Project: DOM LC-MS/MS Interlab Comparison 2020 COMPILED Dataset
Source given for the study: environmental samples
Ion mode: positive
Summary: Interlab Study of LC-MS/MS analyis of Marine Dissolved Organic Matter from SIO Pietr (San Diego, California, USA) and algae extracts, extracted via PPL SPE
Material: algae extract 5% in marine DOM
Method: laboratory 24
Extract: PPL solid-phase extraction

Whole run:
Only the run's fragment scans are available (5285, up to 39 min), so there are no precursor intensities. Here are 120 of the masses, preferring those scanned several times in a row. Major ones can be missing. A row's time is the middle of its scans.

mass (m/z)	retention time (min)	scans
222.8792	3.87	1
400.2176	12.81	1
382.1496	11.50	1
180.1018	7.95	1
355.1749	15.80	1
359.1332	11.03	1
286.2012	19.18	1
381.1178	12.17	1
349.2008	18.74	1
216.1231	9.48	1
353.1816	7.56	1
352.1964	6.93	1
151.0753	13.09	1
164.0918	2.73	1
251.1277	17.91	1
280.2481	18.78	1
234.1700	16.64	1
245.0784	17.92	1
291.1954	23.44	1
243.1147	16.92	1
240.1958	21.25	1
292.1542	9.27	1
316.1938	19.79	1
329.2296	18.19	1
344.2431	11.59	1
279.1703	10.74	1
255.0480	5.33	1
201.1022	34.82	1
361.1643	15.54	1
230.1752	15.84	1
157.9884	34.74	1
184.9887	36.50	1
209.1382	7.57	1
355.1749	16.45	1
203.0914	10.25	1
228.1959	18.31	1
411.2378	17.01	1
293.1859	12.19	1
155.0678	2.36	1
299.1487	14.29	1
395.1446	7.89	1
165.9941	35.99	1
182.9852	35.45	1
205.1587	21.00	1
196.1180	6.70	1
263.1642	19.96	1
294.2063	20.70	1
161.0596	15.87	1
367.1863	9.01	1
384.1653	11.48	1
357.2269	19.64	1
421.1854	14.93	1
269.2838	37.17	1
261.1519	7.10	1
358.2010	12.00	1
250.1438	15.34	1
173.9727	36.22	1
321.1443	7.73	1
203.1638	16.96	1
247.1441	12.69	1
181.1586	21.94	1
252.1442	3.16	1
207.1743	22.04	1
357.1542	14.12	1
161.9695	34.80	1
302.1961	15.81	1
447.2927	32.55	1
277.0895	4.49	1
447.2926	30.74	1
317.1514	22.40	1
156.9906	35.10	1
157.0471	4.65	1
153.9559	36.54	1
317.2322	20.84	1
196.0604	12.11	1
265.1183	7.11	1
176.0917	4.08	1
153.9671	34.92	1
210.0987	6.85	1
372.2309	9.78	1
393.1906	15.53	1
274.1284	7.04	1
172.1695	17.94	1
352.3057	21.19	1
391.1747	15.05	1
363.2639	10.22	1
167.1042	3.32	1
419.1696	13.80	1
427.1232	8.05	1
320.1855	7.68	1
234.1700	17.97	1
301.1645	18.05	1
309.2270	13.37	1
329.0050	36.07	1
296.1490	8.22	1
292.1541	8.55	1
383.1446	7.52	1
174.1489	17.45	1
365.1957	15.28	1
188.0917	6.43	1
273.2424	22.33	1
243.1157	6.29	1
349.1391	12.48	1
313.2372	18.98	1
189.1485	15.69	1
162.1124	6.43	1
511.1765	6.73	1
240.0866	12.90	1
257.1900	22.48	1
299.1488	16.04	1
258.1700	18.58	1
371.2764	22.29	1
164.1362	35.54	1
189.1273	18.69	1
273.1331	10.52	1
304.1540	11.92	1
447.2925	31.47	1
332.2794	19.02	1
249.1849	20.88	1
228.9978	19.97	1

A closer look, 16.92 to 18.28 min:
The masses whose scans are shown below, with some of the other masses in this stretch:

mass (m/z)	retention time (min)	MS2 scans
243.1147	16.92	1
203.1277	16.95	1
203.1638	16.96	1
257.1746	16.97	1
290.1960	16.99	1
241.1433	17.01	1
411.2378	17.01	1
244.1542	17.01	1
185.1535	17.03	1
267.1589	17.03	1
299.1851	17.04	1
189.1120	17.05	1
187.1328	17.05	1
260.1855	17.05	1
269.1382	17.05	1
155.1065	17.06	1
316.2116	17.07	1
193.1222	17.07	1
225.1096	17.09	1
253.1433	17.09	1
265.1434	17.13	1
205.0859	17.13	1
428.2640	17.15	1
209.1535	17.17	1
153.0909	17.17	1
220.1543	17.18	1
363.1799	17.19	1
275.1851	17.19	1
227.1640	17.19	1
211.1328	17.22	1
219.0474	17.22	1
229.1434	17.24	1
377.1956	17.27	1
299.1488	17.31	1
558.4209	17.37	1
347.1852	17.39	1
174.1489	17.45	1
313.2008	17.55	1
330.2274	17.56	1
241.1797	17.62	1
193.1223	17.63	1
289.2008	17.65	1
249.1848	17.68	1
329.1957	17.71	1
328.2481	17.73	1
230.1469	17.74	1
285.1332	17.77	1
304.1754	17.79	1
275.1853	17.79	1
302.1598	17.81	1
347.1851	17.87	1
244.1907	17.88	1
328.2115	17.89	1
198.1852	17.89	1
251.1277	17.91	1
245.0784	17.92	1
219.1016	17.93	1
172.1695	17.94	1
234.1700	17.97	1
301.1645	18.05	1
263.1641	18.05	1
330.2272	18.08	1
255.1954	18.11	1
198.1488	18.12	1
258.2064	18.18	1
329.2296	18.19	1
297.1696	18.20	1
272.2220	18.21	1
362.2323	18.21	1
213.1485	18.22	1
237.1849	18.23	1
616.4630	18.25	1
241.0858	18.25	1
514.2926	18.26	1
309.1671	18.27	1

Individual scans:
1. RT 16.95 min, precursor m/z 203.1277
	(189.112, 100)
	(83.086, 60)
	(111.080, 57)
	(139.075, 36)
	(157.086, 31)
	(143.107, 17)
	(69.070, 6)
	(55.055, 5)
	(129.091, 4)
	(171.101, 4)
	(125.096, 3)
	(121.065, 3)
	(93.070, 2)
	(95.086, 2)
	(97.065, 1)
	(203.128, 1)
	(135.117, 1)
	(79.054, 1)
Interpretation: Likely formula C10H18O4 ([M+H]+, ion C10H19O4+). Class: Fatty Acyls.
Ranked candidates for C10H18O4 [M+H]+:
  8-ethoxy-8-oxooctanoic acid, CCOC(=O)CCCCCCC(=O)O, p=0.18
  Dimethyl suberate, COC(=O)CCCCCCC(=O)OC, p=0.13
  Sebacic acid, O=C(O)CCCCCCCCC(=O)O, p=0.09
  COC(=O)CCCCCCCC(=O)O, p=0.08
  something else, p=0.52
Assigned peaks:
  m/z 55.055 C4H7+
  m/z 69.070 C5H9+
  m/z 83.086 C6H11+
  m/z 111.080 C7H11O+
  m/z 129.091 C7H13O2+
  m/z 139.075 C8H11O2+
  m/z 143.107 C8H15O2+
  m/z 157.086 C8H13O3+
  m/z 189.112 C9H17O4+
  m/z 203.128 C10H19O4+ precursor

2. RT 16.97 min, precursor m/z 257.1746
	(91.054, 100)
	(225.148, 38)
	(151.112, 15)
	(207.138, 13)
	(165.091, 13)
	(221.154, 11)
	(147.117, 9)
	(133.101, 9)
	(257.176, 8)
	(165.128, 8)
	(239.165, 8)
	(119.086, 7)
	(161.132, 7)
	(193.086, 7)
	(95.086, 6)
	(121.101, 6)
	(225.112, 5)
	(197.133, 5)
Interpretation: The ion is C14H25O4+.
Assigned peaks:
  m/z 91.054 C7H7+
  m/z 95.086 C7H11+
  m/z 119.086 C9H11+
  m/z 121.101 C9H13+
  m/z 133.101 C10H13+
  m/z 147.117 C11H15+
  m/z 151.112 C10H15O+
  m/z 161.132 C12H17+
  m/z 165.128 C11H17O+
  m/z 207.138 C13H19O2+
  m/z 221.154 C14H21O2+
  m/z 225.148 C13H21O3+
  m/z 239.165 C14H23O3+
  m/z 257.176 C14H25O4+ precursor

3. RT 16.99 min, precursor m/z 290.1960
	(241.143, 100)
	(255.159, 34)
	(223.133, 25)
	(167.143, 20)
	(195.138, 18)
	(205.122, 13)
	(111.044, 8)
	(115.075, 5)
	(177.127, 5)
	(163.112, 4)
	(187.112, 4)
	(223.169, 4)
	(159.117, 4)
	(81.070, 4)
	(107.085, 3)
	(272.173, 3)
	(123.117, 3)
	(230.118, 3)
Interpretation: The ion is C14H28NO5+.
Assigned peaks:
  m/z 111.044 C6H7O2+
  m/z 115.075 C6H11O2+
  m/z 163.112 C11H15O+
  m/z 167.143 C11H19O+
  m/z 177.127 C12H17O+
  m/z 187.112 C13H15O+
  m/z 195.138 C12H19O2+
  m/z 205.122 C13H17O2+
  m/z 223.133 C13H19O3+
  m/z 241.143 C13H21O4+
  m/z 255.159 C14H23O4+

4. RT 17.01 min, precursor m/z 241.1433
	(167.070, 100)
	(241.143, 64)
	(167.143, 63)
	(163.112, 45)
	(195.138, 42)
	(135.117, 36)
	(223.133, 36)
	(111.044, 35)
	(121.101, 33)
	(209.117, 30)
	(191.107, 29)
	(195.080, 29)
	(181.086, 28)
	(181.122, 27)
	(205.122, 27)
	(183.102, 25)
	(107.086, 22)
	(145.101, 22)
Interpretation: The ion is C13H21O4+.
Assigned peaks:
  m/z 107.086 C8H11+
  m/z 111.044 C6H7O2+
  m/z 121.101 C9H13+
  m/z 135.117 C10H15+
  m/z 145.101 C11H13+
  m/z 163.112 C11H15O+
  m/z 167.070 C9H11O3+
  m/z 167.143 C11H19O+
  m/z 181.086 C10H13O3+
  m/z 181.122 C11H17O2+
  m/z 183.102 C10H15O3+
  m/z 191.107 C12H15O2+
  m/z 195.138 C12H19O2+
  m/z 205.122 C13H17O2+
  m/z 209.117 C12H17O3+
  m/z 223.133 C13H19O3+
  m/z 241.143 C13H21O4+ precursor

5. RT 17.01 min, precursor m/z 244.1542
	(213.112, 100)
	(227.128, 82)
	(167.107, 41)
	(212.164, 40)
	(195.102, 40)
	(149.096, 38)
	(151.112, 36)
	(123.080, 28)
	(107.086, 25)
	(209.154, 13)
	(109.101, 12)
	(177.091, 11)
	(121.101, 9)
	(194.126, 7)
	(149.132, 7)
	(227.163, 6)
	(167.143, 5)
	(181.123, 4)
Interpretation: The ion is C12H22NO4+.
Assigned peaks:
  m/z 107.086 C8H11+
  m/z 109.101 C8H13+
  m/z 121.101 C9H13+
  m/z 123.080 C8H11O+
  m/z 149.096 C10H13O+
  m/z 149.132 C11H17+
  m/z 151.112 C10H15O+
  m/z 167.107 C10H15O2+
  m/z 167.143 C11H19O+
  m/z 177.091 C11H13O2+
  m/z 181.123 C11H17O2+
  m/z 195.102 C11H15O3+
  m/z 213.112 C11H17O4+
  m/z 227.128 C12H19O4+

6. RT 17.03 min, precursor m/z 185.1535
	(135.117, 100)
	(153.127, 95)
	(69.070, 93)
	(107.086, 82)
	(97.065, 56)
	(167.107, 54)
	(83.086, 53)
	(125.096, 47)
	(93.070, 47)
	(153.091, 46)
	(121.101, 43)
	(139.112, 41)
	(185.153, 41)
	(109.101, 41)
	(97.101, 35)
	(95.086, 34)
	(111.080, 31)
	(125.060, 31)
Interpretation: Likely formula C11H20O2 ([M+H]+, ion C11H21O2+).
Assigned peaks:
  m/z 69.070 C5H9+
  m/z 83.086 C6H11+
  m/z 93.070 C7H9+
  m/z 95.086 C7H11+
  m/z 97.065 C6H9O+
  m/z 97.101 C7H13+
  m/z 107.086 C8H11+
  m/z 109.101 C8H13+
  m/z 111.080 C7H11O+
  m/z 121.101 C9H13+
  m/z 125.096 C8H13O+
  m/z 135.117 C10H15+
  m/z 139.112 C9H15O+
  m/z 153.127 C10H17O+
  m/z 185.153 C11H21O2+ precursor

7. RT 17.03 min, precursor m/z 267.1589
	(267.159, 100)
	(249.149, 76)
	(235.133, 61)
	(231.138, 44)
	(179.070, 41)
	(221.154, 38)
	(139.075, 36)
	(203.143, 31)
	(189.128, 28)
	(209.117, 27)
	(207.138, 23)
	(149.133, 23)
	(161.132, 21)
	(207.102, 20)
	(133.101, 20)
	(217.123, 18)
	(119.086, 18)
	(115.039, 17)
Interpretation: The ion is C15H23O4+.
Assigned peaks:
  m/z 115.039 C5H7O3+
  m/z 119.086 C9H11+
  m/z 133.101 C10H13+
  m/z 139.075 C8H11O2+
  m/z 149.133 C11H17+
  m/z 161.132 C12H17+
  m/z 179.070 C10H11O3+
  m/z 189.128 C13H17O+
  m/z 203.143 C14H19O+
  m/z 207.102 C12H15O3+
  m/z 207.138 C13H19O2+
  m/z 209.117 C12H17O3+
  m/z 217.123 C14H17O2+
  m/z 221.154 C14H21O2+
  m/z 231.138 C15H19O2+
  m/z 235.133 C14H19O3+
  m/z 249.149 C15H21O3+
  m/z 267.159 C15H23O4+ precursor

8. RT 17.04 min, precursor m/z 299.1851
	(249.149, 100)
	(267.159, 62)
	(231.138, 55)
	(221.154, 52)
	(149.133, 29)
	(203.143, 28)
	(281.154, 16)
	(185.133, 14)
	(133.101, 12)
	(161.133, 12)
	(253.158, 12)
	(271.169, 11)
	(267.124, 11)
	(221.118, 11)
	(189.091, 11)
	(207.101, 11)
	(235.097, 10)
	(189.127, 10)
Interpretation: Likely formula C16H26O5 ([M+H]+, ion C16H27O5+).
Assigned peaks:
  m/z 133.101 C10H13+
  m/z 149.133 C11H17+
  m/z 161.133 C12H17+
  m/z 185.133 C14H17+
  m/z 189.127 C13H17O+
  m/z 203.143 C14H19O+
  m/z 221.118 C13H17O3+
  m/z 221.154 C14H21O2+
  m/z 231.138 C15H19O2+
  m/z 249.149 C15H21O3+
  m/z 267.159 C15H23O4+

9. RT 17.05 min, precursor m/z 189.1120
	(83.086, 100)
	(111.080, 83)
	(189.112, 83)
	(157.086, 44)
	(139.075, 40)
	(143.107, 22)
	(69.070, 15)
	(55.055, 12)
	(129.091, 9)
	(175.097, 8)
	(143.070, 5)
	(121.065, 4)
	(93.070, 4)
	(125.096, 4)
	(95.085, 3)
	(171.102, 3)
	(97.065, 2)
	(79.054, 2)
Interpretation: The ion is C9H17O4+.
Assigned peaks:
  m/z 55.055 C4H7+
  m/z 69.070 C5H9+
  m/z 83.086 C6H11+
  m/z 93.070 C7H9+
  m/z 111.080 C7H11O+
  m/z 121.065 C8H9O+
  m/z 129.091 C7H13O2+
  m/z 139.075 C8H11O2+
  m/z 143.070 C7H11O3+
  m/z 143.107 C8H15O2+
  m/z 157.086 C8H13O3+
  m/z 175.097 C8H15O4+
  m/z 189.112 C9H17O4+ precursor

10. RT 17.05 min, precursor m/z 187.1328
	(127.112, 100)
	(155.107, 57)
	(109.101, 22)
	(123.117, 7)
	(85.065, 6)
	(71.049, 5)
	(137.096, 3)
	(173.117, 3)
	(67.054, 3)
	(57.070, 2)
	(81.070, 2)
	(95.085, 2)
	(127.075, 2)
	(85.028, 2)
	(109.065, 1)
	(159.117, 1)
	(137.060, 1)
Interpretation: The ion is C10H19O3+. Possibly formed in the source.
Assigned peaks:
  m/z 71.049 C4H7O+
  m/z 85.065 C5H9O+
  m/z 109.101 C8H13+
  m/z 123.117 C9H15+
  m/z 127.112 C8H15O+
  m/z 155.107 C9H15O2+

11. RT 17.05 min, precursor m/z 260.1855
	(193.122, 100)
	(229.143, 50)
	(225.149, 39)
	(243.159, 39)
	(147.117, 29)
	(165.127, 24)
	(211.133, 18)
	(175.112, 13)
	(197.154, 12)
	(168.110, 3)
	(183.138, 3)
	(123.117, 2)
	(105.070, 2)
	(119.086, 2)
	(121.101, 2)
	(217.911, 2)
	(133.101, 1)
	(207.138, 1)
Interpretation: The ion is C13H26NO4+.
Assigned peaks:
  m/z 147.117 C11H15+
  m/z 165.127 C11H17O+
  m/z 175.112 C12H15O+
  m/z 193.122 C12H17O2+
  m/z 197.154 C12H21O2+
  m/z 211.133 C12H19O3+
  m/z 225.149 C13H21O3+
  m/z 229.143 C12H21O4+
  m/z 243.159 C13H23O4+

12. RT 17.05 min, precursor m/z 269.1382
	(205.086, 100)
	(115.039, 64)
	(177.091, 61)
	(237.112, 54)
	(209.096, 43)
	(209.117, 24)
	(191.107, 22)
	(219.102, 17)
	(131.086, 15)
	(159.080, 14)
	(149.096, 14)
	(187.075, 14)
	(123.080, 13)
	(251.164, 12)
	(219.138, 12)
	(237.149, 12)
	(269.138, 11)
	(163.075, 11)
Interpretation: The ion is C14H21O5+.
Assigned peaks:
  m/z 115.039 C5H7O3+
  m/z 123.080 C8H11O+
  m/z 131.086 C10H11+
  m/z 149.096 C10H13O+
  m/z 159.080 C11H11O+
  m/z 163.075 C10H11O2+
  m/z 177.091 C11H13O2+
  m/z 187.075 C12H11O2+
  m/z 191.107 C12H15O2+
  m/z 205.086 C12H13O3+
  m/z 209.117 C12H17O3+
  m/z 219.102 C13H15O3+
  m/z 237.112 C13H17O4+
  m/z 269.138 C14H21O5+ precursor

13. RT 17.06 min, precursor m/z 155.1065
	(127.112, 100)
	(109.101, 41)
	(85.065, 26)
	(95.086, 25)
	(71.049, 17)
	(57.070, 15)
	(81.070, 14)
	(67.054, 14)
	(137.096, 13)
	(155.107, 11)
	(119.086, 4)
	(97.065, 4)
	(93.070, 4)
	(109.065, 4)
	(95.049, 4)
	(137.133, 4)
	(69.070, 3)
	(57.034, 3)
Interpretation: The ion is C9H15O2+.
Assigned peaks:
  m/z 57.070 C4H9+
  m/z 67.054 C5H7+
  m/z 71.049 C4H7O+
  m/z 81.070 C6H9+
  m/z 85.065 C5H9O+
  m/z 93.070 C7H9+
  m/z 95.086 C7H11+
  m/z 97.065 C6H9O+
  m/z 109.101 C8H13+
  m/z 119.086 C9H11+
  m/z 127.112 C8H15O+
  m/z 137.096 C9H13O+
  m/z 155.107 C9H15O2+ precursor

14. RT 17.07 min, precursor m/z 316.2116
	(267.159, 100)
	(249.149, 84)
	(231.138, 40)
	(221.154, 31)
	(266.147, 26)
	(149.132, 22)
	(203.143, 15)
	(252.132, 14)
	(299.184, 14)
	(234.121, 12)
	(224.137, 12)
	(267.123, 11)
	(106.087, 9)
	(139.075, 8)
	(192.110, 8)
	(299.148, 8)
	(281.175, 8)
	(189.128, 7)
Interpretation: Likely formula C16H26O5 ([M+NH4]+, ion C16H30NO5+).
Assigned peaks:
  m/z 139.075 C8H11O2+
  m/z 149.132 C11H17+
  m/z 189.128 C13H17O+
  m/z 203.143 C14H19O+
  m/z 221.154 C14H21O2+
  m/z 231.138 C15H19O2+
  m/z 249.149 C15H21O3+
  m/z 267.159 C15H23O4+
  m/z 281.175 C16H25O4+

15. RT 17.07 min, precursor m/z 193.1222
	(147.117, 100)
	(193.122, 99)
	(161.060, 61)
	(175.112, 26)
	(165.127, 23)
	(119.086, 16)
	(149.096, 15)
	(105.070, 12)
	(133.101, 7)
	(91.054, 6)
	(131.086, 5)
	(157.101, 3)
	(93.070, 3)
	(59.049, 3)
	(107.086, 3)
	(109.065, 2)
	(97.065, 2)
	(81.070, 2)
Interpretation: The ion is C12H17O2+.
Ranked candidates for C12H18O3 [M+H-H2O]+:
  Jasmonic acid, CCC=CCC1C(=O)CCC1CC(=O)O, p=0.14
  something else, p=0.86
Assigned peaks:
  m/z 91.054 C7H7+
  m/z 105.070 C8H9+
  m/z 119.086 C9H11+
  m/z 131.086 C10H11+
  m/z 133.101 C10H13+
  m/z 147.117 C11H15+
  m/z 149.096 C10H13O+
  m/z 165.127 C11H17O+
  m/z 175.112 C12H15O+
  m/z 193.122 C12H17O2+ precursor

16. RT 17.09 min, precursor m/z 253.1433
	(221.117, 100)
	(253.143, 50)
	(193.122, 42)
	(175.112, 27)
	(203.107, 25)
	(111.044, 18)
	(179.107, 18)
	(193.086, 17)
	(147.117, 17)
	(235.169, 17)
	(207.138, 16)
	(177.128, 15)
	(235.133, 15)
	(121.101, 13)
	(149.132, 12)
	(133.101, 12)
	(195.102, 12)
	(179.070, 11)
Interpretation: The ion is C14H21O4+.
Assigned peaks:
  m/z 111.044 C6H7O2+
  m/z 121.101 C9H13+
  m/z 133.101 C10H13+
  m/z 147.117 C11H15+
  m/z 149.132 C11H17+
  m/z 175.112 C12H15O+
  m/z 177.128 C12H17O+
  m/z 179.070 C10H11O3+
  m/z 179.107 C11H15O2+
  m/z 193.086 C11H13O3+
  m/z 193.122 C12H17O2+
  m/z 195.102 C11H15O3+
  m/z 203.107 C13H15O2+
  m/z 207.138 C13H19O2+
  m/z 221.117 C13H17O3+
  m/z 235.133 C14H19O3+
  m/z 253.143 C14H21O4+ precursor

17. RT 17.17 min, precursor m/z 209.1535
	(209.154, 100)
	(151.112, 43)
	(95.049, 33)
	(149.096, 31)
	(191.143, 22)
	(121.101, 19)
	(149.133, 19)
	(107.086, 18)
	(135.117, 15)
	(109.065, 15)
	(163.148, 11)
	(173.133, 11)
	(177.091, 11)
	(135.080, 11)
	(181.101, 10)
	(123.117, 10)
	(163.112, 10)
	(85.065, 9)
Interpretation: The ion is C13H21O2+.
Assigned peaks:
  m/z 85.065 C5H9O+
  m/z 95.049 C6H7O+
  m/z 107.086 C8H11+
  m/z 109.065 C7H9O+
  m/z 121.101 C9H13+
  m/z 123.117 C9H15+
  m/z 135.080 C9H11O+
  m/z 135.117 C10H15+
  m/z 149.096 C10H13O+
  m/z 149.133 C11H17+
  m/z 151.112 C10H15O+
  m/z 163.112 C11H15O+
  m/z 163.148 C12H19+
  m/z 173.133 C13H17+
  m/z 191.143 C13H19O+
  m/z 209.154 C13H21O2+ precursor

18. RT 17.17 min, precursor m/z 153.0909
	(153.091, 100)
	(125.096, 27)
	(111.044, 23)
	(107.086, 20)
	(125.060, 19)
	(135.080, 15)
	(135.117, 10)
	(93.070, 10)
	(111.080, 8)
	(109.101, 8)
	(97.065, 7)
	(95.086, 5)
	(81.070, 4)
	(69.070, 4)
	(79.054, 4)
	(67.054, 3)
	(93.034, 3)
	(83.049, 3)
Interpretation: The ion is C9H13O2+.
Assigned peaks:
  m/z 67.054 C5H7+
  m/z 69.070 C5H9+
  m/z 79.054 C6H7+
  m/z 81.070 C6H9+
  m/z 83.049 C5H7O+
  m/z 93.034 C6H5O+
  m/z 93.070 C7H9+
  m/z 95.086 C7H11+
  m/z 97.065 C6H9O+
  m/z 107.086 C8H11+
  m/z 109.101 C8H13+
  m/z 111.044 C6H7O2+
  m/z 111.080 C7H11O+
  m/z 125.060 C7H9O2+
  m/z 125.096 C8H13O+
  m/z 135.080 C9H11O+
  m/z 153.091 C9H13O2+ precursor

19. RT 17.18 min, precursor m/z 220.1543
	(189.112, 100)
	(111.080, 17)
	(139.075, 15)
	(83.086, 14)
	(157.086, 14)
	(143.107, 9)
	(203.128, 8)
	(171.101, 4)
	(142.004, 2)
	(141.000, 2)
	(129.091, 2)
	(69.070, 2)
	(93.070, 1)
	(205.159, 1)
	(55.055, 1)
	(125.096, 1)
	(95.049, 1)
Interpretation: Likely formula C10H18O4 ([M+NH4]+, ion C10H22NO4+). Class: Fatty Acyls.
Ranked candidates for C10H18O4 [M+NH4]+:
  Dimethyl suberate, COC(=O)CCCCCCC(=O)OC, p=0.43
  COC(=O)CCCCCCCC(=O)O, p=0.04
  Sebacic acid, O=C(O)CCCCCCCCC(=O)O, p=0.03
  something else, p=0.50
Assigned peaks:
  m/z 83.086 C6H11+
  m/z 111.080 C7H11O+
  m/z 139.075 C8H11O2+
  m/z 143.107 C8H15O2+
  m/z 157.086 C8H13O3+
  m/z 171.101 C9H15O3+
  m/z 189.112 C9H17O4+
  m/z 203.128 C10H19O4+

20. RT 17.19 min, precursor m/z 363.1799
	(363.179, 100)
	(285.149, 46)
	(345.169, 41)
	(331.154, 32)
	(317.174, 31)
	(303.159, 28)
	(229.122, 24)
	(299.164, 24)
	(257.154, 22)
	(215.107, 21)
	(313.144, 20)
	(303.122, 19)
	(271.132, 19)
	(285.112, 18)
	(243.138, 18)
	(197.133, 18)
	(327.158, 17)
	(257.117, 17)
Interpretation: Likely formula C20H26O6 ([M+H]+, ion C20H27O6+).
Assigned peaks:
  m/z 197.133 C15H17+
  m/z 215.107 C14H15O2+
  m/z 229.122 C15H17O2+
  m/z 243.138 C16H19O2+
  m/z 257.117 C16H17O3+
  m/z 257.154 C17H21O2+
  m/z 271.132 C17H19O3+
  m/z 285.112 C17H17O4+
  m/z 285.149 C18H21O3+
  m/z 299.164 C19H23O3+
  m/z 303.122 C17H19O5+
  m/z 303.159 C18H23O4+
  m/z 313.144 C19H21O4+
  m/z 317.174 C19H25O4+
  m/z 331.154 C19H23O5+
  m/z 345.169 C20H25O5+
  m/z 363.179 C20H27O6+ precursor

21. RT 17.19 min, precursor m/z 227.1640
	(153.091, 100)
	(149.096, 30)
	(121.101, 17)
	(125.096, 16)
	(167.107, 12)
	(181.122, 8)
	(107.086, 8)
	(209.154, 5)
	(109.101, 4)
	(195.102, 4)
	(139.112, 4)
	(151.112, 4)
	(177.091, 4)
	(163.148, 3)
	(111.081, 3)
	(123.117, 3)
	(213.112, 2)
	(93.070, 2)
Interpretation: The ion is C13H23O3+.
Assigned peaks:
  m/z 107.086 C8H11+
  m/z 109.101 C8H13+
  m/z 121.101 C9H13+
  m/z 125.096 C8H13O+
  m/z 149.096 C10H13O+
  m/z 153.091 C9H13O2+
  m/z 167.107 C10H15O2+
  m/z 181.122 C11H17O2+
  m/z 209.154 C13H21O2+

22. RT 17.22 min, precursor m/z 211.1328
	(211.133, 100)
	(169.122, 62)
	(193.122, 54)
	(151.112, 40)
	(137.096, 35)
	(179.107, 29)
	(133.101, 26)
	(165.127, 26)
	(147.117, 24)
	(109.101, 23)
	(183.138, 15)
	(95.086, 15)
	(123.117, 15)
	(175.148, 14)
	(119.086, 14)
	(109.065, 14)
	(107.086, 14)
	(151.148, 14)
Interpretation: The ion is C12H19O3+.
Assigned peaks:
  m/z 95.086 C7H11+
  m/z 107.086 C8H11+
  m/z 109.065 C7H9O+
  m/z 109.101 C8H13+
  m/z 119.086 C9H11+
  m/z 123.117 C9H15+
  m/z 133.101 C10H13+
  m/z 137.096 C9H13O+
  m/z 147.117 C11H15+
  m/z 151.112 C10H15O+
  m/z 165.127 C11H17O+
  m/z 169.122 C10H17O2+
  m/z 179.107 C11H15O2+
  m/z 183.138 C11H19O2+
  m/z 193.122 C12H17O2+
  m/z 211.133 C12H19O3+ precursor

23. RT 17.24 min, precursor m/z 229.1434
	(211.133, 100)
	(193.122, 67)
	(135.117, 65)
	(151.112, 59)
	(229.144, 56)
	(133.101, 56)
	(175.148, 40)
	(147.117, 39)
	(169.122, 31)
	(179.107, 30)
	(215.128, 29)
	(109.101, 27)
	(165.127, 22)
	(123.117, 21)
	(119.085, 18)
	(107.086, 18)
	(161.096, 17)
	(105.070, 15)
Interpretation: Likely formula C12H20O4 ([M+H]+, ion C12H21O4+).
Assigned peaks:
  m/z 105.070 C8H9+
  m/z 107.086 C8H11+
  m/z 109.101 C8H13+
  m/z 119.085 C9H11+
  m/z 123.117 C9H15+
  m/z 133.101 C10H13+
  m/z 135.117 C10H15+
  m/z 147.117 C11H15+
  m/z 151.112 C10H15O+
  m/z 161.096 C11H13O+
  m/z 165.127 C11H17O+
  m/z 169.122 C10H17O2+
  m/z 179.107 C11H15O2+
  m/z 193.122 C12H17O2+
  m/z 211.133 C12H19O3+
  m/z 215.128 C11H19O4+
  m/z 229.144 C12H21O4+ precursor

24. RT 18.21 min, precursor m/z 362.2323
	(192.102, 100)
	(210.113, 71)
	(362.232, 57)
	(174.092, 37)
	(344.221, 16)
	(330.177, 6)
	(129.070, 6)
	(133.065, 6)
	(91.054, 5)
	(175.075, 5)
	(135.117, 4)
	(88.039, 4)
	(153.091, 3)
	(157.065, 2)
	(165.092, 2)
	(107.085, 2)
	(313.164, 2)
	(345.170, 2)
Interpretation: Likely formula C21H31NO4 ([M+H]+, ion C21H32NO4+).
Assigned peaks:
  m/z 91.054 C7H7+
  m/z 129.070 C10H9+
  m/z 133.065 C9H9O+
  m/z 135.117 C10H15+
  m/z 174.092 C11H12NO+
  m/z 175.075 C11H11O2+
  m/z 192.102 C11H14NO2+
  m/z 210.113 C11H16NO3+
  m/z 344.221 C21H30NO3+
  m/z 362.232 C21H32NO4+ precursor

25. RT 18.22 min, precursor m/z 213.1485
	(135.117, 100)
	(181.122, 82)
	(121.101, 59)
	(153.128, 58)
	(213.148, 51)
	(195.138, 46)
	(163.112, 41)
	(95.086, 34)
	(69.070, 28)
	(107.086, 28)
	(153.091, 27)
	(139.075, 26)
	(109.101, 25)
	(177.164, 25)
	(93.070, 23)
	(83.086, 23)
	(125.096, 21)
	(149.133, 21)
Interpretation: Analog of Methyl jasmonate (CCC=CCC1C(=O)CCC1CC(=O)OC); mass difference -12.0000, -C. (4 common, 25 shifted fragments) Ion C12H21O3+, neutral C12H20O3. The link is tentative.
Assigned peaks:
  m/z 69.070 C5H9+
  m/z 83.086 C6H11+
  m/z 93.070 C7H9+
  m/z 95.086 C7H11+
  m/z 107.086 C8H11+
  m/z 109.101 C8H13+
  m/z 121.101 C9H13+
  m/z 135.117 C10H15+
  m/z 139.075 C8H11O2+
  m/z 149.133 C11H17+
  m/z 153.091 C9H13O2+
  m/z 153.128 C10H17O+
  m/z 163.112 C11H15O+
  m/z 181.122 C11H17O2+
  m/z 195.138 C12H19O2+
  m/z 213.148 C12H21O3+ precursor

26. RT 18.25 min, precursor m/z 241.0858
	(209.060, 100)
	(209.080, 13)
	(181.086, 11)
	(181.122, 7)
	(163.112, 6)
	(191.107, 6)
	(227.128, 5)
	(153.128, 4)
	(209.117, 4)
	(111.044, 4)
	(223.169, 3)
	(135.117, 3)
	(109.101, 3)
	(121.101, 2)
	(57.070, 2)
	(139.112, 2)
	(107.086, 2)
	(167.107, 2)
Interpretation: Likely formula C15H12O3 ([M+H]+, ion C15H13O3+).
Assigned peaks:
  m/z 209.060 C14H9O2+

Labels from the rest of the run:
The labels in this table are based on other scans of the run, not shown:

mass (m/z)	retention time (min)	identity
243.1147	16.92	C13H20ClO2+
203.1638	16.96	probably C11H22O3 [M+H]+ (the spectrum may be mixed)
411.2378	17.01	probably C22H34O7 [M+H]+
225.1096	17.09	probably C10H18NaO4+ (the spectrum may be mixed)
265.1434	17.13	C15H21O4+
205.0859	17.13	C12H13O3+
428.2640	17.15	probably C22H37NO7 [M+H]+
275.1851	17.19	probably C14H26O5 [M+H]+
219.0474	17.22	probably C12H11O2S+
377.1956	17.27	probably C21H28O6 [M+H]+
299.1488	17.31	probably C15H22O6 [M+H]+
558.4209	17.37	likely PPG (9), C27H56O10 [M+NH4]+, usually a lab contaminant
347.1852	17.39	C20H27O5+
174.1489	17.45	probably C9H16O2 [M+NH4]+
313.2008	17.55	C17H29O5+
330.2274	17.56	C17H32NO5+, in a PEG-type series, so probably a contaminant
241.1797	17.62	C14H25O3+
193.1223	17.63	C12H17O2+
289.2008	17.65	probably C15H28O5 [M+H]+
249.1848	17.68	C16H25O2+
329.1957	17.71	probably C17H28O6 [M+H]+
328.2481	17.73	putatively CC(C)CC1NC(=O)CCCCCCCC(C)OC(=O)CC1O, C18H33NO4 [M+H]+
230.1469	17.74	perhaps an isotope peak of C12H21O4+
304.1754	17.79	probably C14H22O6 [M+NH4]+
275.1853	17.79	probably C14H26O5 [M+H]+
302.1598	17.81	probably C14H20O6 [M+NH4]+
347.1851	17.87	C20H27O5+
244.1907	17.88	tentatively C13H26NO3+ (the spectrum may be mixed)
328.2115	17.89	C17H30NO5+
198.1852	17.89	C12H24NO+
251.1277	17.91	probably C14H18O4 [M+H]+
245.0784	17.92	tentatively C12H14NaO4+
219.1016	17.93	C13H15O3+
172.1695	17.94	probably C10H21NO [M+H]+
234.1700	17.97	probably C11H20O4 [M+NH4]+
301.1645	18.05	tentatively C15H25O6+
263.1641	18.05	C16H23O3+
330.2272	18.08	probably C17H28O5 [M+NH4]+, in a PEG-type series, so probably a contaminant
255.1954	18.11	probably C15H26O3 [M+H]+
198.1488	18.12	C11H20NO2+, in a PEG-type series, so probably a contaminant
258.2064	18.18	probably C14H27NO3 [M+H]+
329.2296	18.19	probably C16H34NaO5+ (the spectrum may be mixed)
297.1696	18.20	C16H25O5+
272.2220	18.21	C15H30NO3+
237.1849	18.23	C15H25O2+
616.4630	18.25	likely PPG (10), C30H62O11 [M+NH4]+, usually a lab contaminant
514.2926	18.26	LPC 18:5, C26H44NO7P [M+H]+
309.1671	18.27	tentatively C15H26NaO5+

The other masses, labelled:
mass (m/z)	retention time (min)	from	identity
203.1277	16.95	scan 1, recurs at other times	probably C10H18O4 [M+H]+ (perhaps background, or a peak's tail)
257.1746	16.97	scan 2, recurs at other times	C14H25O4+ (perhaps background, or a peak's tail)
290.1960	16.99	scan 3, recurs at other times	C14H28NO5+ (perhaps background, or a peak's tail)
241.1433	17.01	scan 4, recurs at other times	C13H21O4+ (perhaps background, or a peak's tail)
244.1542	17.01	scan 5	C12H22NO4+
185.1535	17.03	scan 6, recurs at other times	probably C11H20O2 [M+H]+ (perhaps background, or a peak's tail)
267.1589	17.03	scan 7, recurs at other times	C15H23O4+ (perhaps background, or a peak's tail)
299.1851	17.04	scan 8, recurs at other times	probably C16H26O5 [M+H]+ (perhaps background, or a peak's tail)
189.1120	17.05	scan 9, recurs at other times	C9H17O4+ (perhaps background, or a peak's tail)
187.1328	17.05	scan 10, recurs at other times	C10H19O3+ (perhaps background, or a peak's tail)
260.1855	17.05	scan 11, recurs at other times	C13H26NO4+ (perhaps background, or a peak's tail)
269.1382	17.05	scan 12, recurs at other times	C14H21O5+ (perhaps background, or a peak's tail)
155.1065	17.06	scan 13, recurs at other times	C9H15O2+ (perhaps background, or a peak's tail)
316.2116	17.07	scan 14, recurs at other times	probably C16H26O5 [M+NH4]+ (perhaps background, or a peak's tail)
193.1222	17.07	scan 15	C12H17O2+
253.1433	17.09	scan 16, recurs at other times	C14H21O4+ (perhaps background, or a peak's tail)
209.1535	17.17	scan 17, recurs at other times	C13H21O2+ (perhaps background, or a peak's tail)
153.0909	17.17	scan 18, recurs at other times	C9H13O2+ (perhaps background, or a peak's tail)
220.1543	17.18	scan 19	probably C10H18O4 [M+NH4]+
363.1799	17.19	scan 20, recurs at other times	probably C20H26O6 [M+H]+ (perhaps background, or a peak's tail)
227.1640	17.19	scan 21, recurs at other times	C13H23O3+ (perhaps background, or a peak's tail)
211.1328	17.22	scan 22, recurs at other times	C12H19O3+ (perhaps background, or a peak's tail)
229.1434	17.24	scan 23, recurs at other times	probably C12H20O4 [M+H]+ (perhaps background, or a peak's tail)
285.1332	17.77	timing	probably [M+H]+ of the molecule that gives 302.1598 (C14H20O6)
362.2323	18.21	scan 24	probably C21H31NO4 [M+H]+
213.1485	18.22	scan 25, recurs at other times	C12H21O3+ (perhaps background, or a peak's tail)
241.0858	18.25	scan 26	probably C15H12O3 [M+H]+

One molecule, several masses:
- At 17.81 min, 2 masses probably come from one molecule, C14H20O6: 302.1598 [M+NH4]+ and 285.1332 [M+H]+.